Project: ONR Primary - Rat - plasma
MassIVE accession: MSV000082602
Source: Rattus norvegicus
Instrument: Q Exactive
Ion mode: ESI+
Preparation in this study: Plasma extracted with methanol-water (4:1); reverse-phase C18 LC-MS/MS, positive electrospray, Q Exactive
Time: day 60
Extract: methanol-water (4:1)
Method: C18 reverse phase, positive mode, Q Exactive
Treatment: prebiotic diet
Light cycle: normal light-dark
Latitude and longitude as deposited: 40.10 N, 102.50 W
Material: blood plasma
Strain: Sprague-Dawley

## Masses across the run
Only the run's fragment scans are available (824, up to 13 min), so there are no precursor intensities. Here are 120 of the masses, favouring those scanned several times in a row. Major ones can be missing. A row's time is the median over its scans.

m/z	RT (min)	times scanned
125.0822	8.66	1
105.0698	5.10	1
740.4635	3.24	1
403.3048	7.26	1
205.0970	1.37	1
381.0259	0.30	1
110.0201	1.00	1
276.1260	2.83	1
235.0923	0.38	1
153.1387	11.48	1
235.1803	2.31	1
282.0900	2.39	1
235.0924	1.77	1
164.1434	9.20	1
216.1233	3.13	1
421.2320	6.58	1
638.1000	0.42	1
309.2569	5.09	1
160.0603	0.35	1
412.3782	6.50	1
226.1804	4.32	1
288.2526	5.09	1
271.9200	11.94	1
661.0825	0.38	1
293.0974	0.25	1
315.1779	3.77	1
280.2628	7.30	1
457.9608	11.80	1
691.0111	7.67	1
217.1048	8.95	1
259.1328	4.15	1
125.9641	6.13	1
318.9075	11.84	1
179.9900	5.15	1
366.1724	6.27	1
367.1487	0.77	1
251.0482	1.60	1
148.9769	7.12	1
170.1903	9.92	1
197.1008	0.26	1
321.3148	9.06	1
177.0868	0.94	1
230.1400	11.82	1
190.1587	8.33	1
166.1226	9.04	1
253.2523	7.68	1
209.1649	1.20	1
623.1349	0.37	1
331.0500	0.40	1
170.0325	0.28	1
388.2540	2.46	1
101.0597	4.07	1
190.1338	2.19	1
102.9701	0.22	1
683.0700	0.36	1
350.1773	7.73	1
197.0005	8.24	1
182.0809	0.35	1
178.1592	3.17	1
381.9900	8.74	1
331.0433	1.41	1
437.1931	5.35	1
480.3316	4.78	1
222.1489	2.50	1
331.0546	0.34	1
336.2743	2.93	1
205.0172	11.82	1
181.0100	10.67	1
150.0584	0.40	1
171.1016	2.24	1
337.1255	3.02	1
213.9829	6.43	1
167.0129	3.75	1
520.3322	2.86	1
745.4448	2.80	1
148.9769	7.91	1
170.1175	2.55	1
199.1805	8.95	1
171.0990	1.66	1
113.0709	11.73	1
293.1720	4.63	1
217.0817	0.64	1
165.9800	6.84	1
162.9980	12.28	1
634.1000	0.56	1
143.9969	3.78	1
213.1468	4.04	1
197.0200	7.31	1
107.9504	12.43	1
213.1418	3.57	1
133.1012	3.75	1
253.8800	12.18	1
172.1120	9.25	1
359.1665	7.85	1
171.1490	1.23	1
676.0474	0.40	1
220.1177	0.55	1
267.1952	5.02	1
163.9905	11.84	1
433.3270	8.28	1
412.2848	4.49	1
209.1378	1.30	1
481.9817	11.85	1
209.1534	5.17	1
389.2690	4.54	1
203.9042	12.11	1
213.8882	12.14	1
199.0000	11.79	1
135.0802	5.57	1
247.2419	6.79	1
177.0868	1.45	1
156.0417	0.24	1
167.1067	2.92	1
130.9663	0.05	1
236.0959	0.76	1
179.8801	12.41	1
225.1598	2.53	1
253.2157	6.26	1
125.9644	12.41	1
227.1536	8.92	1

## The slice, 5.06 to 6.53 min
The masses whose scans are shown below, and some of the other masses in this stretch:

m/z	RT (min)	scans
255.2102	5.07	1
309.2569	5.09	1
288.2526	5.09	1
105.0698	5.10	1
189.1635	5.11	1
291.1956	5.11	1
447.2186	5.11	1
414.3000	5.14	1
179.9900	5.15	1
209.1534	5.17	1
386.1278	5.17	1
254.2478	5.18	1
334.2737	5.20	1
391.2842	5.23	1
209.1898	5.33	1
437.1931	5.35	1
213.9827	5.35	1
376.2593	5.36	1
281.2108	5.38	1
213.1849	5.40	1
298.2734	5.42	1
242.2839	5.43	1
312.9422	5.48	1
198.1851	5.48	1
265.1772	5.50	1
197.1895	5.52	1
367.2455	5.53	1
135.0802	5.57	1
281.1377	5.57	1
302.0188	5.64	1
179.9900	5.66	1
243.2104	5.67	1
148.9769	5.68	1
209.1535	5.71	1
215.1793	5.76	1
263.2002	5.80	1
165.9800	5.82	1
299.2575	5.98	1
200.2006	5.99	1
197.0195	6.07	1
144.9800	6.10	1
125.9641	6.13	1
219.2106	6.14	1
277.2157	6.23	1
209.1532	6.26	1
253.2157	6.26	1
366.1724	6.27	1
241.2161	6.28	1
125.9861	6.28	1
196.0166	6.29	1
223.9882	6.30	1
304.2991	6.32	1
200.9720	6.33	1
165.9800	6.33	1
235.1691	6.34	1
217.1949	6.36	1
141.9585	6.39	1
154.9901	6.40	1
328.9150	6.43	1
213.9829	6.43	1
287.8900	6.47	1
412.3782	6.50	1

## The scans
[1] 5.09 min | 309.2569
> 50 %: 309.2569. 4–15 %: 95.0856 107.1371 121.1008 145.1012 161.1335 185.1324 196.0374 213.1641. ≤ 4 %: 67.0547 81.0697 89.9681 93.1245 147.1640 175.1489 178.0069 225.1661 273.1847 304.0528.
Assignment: Assigned ions: 213.1641 C16H21+, 185.1324 C14H17+, 175.1489 C13H19+, 145.1012 C11H13+, 121.1008 C9H13+, 95.0856 C7H11+. Composition C23H33+; not identified further. (p = 0.92)

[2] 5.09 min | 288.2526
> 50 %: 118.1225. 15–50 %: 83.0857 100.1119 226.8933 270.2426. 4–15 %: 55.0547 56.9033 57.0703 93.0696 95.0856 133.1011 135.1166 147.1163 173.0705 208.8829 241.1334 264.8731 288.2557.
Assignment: Fragments: 270.2426 C16H32NO2+, 118.1225 C6H16NO+, 83.0857 C6H11+. Likely formula C16H33NO3 ([M+H]+, ion C16H34NO3+). (p = 0.90)

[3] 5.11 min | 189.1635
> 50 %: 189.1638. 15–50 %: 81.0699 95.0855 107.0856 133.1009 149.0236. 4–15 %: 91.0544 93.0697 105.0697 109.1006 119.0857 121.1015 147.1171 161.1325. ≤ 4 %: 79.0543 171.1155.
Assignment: Composition C14H21+; not identified further. (p = 1.00)

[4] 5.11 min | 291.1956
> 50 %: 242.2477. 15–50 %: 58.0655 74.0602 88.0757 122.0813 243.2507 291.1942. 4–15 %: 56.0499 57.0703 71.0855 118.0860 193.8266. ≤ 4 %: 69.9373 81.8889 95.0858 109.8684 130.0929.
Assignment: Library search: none. Formula: undetermined. Fragments with one fitting formula: 88.0757 C4H10NO+, 74.0602 C3H8NO+, 58.0655 C3H8N+, 57.0703 C4H9+, 56.0499 C3H6N+.

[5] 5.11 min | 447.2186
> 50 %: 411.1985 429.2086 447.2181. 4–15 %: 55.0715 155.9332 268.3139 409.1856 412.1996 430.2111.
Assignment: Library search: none. Formula candidates: C19H36NaO10+, score 0.50; C25H35O5S+, score 0.12. Mass differences fit H2O to 429.2086, 2 H2O to 411.1985.

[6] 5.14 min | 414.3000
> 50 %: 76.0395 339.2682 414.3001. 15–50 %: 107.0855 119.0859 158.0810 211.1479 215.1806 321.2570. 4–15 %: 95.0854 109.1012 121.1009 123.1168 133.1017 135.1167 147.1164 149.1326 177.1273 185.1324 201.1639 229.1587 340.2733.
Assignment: Composition C26H40NO3+; not identified further. (p = 1.00) Likely class: Steroids and steroid derivatives.

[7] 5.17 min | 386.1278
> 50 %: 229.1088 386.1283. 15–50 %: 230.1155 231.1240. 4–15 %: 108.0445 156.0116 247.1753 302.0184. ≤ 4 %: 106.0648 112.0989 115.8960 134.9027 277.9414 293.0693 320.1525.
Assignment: Assigned product ions: 231.1240 C12H15N4O+, 229.1088 C12H13N4O+. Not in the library, but it fragments like Sulfapyrazole (Cc1cc(NS(=O)(=O)c2ccc(N)cc2)n(-c2ccccc2)n1) offset by +57.0215 = +C2H3NO. 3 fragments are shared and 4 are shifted. Ion C18H20N5O3S+, neutral C18H19N5O3S. The link is tentative.

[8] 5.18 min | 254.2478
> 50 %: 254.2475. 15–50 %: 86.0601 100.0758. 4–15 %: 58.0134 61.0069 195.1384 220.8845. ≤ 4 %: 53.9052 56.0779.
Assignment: Composition C16H32NO+; not identified further. A better scan would help confirm this. (p = 0.95)

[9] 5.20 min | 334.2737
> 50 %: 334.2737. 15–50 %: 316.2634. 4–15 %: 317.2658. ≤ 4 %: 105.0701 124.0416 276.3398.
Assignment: Assigned ions: 316.2634 C21H34NO+, 105.0701 C8H9+. Composition C21H36NO2+; not identified further. (p = 1.00)

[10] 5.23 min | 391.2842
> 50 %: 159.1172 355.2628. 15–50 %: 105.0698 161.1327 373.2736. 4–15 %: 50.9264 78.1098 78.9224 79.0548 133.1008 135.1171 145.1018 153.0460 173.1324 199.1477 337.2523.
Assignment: Composition C24H39O4+; not identified further. (p = 1.00) Likely class: Steroids and steroid derivatives.

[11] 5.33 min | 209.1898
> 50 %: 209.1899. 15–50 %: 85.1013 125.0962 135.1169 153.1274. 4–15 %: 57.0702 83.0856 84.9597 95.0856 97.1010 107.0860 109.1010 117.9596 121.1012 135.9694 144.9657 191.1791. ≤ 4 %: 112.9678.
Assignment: Composition C14H25O+; not identified further. (p = 1.00)

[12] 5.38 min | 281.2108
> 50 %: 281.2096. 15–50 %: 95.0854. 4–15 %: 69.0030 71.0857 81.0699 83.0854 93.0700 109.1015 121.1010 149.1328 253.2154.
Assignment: Peaks explained: 253.2154 C16H29O2+, 109.1015 C8H13+, 95.0854 C7H11+. Composition C17H29O3+; not identified further. (p = 1.00)

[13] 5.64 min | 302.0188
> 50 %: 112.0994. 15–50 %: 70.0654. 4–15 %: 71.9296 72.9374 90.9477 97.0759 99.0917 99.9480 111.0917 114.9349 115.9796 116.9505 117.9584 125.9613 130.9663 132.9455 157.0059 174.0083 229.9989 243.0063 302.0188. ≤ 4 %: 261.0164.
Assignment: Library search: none. Formula: undetermined. Fragments with one fitting formula: 99.0917 C5H11N2+, 97.0759 C5H9N2+, 70.0654 C4H8N+. Possible markers: 70.0654 (proline immonium).

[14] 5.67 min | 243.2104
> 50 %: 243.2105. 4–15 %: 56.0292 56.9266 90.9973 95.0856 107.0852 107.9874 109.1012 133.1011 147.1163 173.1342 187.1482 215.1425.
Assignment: Assigned product ions: 187.1482 C14H19+, 147.1163 C11H15+, 133.1011 C10H13+, 109.1012 C8H13+, 107.0852 C8H11+, 95.0856 C7H11+. Ion formula probably C18H27+. (p = 0.75)

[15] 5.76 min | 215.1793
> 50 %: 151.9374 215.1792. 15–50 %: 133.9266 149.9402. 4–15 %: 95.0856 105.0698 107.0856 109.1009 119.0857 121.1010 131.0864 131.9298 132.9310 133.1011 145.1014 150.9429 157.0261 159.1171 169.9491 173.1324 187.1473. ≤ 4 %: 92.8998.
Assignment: Ion formula probably C16H23+. The call may need more than this one scan. Much of the strong signal is not assigned to this ion.

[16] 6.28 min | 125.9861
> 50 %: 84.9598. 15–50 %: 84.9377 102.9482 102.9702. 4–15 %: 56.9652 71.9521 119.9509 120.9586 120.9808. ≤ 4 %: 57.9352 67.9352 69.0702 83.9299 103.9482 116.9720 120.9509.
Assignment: Reads as inorganic or metal-containing ion. (p = 0.80)

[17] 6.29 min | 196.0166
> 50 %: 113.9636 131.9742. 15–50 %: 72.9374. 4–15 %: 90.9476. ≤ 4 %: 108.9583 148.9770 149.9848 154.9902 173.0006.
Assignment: Reads as inorganic or metal-containing ion. (p = 0.80)

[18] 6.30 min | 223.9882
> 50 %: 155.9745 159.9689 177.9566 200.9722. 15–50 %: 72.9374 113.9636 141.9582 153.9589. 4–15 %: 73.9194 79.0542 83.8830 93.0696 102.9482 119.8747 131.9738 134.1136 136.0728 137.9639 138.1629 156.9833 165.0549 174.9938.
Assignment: Reads as inorganic or metal-containing ion. (p = 0.80)

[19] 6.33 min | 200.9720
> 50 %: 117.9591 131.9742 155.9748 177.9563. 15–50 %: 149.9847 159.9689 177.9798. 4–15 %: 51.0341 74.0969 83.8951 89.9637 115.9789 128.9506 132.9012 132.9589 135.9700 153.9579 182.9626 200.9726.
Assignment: Reads as inorganic or metal-containing ion. (p = 0.80)

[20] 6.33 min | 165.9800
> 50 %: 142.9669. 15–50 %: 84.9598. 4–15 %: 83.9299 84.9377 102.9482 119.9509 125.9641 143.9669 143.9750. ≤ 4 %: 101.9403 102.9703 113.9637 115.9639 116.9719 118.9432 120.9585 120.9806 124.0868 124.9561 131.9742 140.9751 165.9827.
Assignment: Reads as inorganic or metal-containing ion. (p = 0.80)

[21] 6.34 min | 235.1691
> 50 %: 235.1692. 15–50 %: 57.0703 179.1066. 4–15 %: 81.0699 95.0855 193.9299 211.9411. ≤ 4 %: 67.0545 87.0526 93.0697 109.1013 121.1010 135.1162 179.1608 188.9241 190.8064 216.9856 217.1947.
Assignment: Likely 3,5-Ditert-butyl-4-hydroxybenzaldehyde, CC(C)(C)c1cc(C=O)cc(C(C)(C)C)c1O (C15H22O2, [M+H]+). (p = 0.81).
Chance of each structure for C15H22O2 [M+H]+:
  3,5-Ditert-butyl-4-hydroxybenzaldehyde, CC(C)(C)c1cc(C=O)cc(C(C)(C)C)c1O 0.81
  3,5-Di-tert-butylsalicylaldehyde, CC(C)(C)c1cc(C=O)c(O)c(C(C)(C)C)c1 0.06
  something else 0.13

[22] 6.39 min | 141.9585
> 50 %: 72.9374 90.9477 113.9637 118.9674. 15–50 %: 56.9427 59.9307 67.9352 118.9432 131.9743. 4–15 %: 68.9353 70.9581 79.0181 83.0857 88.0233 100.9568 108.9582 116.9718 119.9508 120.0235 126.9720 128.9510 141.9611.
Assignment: Reads as inorganic or metal-containing ion. (p = 0.80)

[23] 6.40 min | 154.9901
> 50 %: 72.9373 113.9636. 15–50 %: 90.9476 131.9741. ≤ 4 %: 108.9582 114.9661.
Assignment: Reads as inorganic or metal-containing ion. (p = 0.80)

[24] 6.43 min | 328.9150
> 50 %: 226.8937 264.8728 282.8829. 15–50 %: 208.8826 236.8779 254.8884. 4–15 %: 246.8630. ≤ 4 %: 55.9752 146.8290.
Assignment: Reads as inorganic or metal-containing ion. (p = 0.80)

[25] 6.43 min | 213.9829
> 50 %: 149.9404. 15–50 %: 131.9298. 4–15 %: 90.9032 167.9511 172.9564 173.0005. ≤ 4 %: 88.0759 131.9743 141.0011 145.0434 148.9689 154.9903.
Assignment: Reads as inorganic or metal-containing ion. (p = 0.80)

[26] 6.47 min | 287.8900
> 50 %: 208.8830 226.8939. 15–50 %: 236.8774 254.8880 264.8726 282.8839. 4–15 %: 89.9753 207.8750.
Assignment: Reads as inorganic or metal-containing ion. (p = 0.80)

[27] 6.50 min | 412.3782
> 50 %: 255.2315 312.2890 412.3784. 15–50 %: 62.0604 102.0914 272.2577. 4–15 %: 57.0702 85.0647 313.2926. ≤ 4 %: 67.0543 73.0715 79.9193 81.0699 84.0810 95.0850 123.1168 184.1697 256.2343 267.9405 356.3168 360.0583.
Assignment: Assigned product ions: 312.2890 C19H38NO2+, 272.2577 C16H34NO2+, 255.2315 C16H31O2+, 102.0914 C5H12NO+, 85.0647 C5H9O+, 62.0604 C2H8NO+. Likely formula C25H49NO3 ([M+H]+, ion C25H50NO3+). (p = 0.89). Likely class: Fatty Acyls.
Chance of each structure for C25H49NO3 [M+H]+:
  CCCCCCCCCCCCCC(=O)OCCN1C(C)(C)CC(O)CC1(C)C (in silico) 0.18
  something else 0.82

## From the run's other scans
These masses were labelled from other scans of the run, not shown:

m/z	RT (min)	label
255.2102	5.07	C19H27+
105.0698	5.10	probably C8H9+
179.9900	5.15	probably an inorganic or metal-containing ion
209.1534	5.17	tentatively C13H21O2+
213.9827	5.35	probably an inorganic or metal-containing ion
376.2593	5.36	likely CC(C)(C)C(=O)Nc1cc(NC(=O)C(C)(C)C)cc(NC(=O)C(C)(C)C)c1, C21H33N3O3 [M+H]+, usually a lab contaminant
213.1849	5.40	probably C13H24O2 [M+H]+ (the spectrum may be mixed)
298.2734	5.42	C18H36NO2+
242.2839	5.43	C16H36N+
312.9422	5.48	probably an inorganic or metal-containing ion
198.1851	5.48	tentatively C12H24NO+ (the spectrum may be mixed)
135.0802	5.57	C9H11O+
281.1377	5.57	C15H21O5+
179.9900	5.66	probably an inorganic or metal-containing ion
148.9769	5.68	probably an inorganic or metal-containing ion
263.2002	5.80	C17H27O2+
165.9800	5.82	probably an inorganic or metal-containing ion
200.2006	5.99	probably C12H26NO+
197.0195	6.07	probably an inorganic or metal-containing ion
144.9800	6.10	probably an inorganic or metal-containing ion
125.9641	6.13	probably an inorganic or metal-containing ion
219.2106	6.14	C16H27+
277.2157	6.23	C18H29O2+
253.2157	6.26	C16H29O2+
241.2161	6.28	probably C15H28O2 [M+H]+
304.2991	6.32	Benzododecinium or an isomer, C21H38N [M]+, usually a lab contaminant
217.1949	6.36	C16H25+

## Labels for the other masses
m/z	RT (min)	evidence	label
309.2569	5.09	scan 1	C23H33+
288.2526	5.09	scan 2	probably C16H33NO3 [M+H]+
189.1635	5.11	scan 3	C14H21+
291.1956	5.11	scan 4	not assigned
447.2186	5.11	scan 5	not assigned
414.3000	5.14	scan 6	C26H40NO3+
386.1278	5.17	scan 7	C18H20N5O3S+
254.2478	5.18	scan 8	probably C16H32NO+
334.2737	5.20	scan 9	C21H36NO2+
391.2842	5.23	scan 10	C24H39O4+
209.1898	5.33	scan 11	C14H25O+
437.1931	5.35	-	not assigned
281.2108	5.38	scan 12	C17H29O3+
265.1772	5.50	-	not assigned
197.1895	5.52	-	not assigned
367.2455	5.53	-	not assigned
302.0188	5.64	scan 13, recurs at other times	not assigned (perhaps background, or a peak's tail)
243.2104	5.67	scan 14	tentatively C18H27+
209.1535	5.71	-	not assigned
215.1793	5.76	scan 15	tentatively C16H23+ (the spectrum may be mixed)
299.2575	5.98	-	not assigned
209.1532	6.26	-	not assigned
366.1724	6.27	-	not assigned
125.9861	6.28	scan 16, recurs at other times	probably an inorganic or metal-containing ion (perhaps background, or a peak's tail)
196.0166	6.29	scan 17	probably an inorganic or metal-containing ion
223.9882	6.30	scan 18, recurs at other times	probably an inorganic or metal-containing ion (perhaps background, or a peak's tail)
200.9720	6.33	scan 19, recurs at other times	probably an inorganic or metal-containing ion (perhaps background, or a peak's tail)
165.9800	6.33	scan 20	probably an inorganic or metal-containing ion
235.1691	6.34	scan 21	likely 3,5-Ditert-butyl-4-hydroxybenzaldehyde, C15H22O2 [M+H]+, usually a lab contaminant
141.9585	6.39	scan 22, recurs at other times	probably an inorganic or metal-containing ion (perhaps background, or a peak's tail)
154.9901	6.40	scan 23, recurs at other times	probably an inorganic or metal-containing ion (perhaps background, or a peak's tail)
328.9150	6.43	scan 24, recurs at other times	probably an inorganic or metal-containing ion (perhaps background, or a peak's tail)
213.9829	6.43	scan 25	probably an inorganic or metal-containing ion
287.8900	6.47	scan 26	probably an inorganic or metal-containing ion
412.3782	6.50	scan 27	probably C25H49NO3 [M+H]+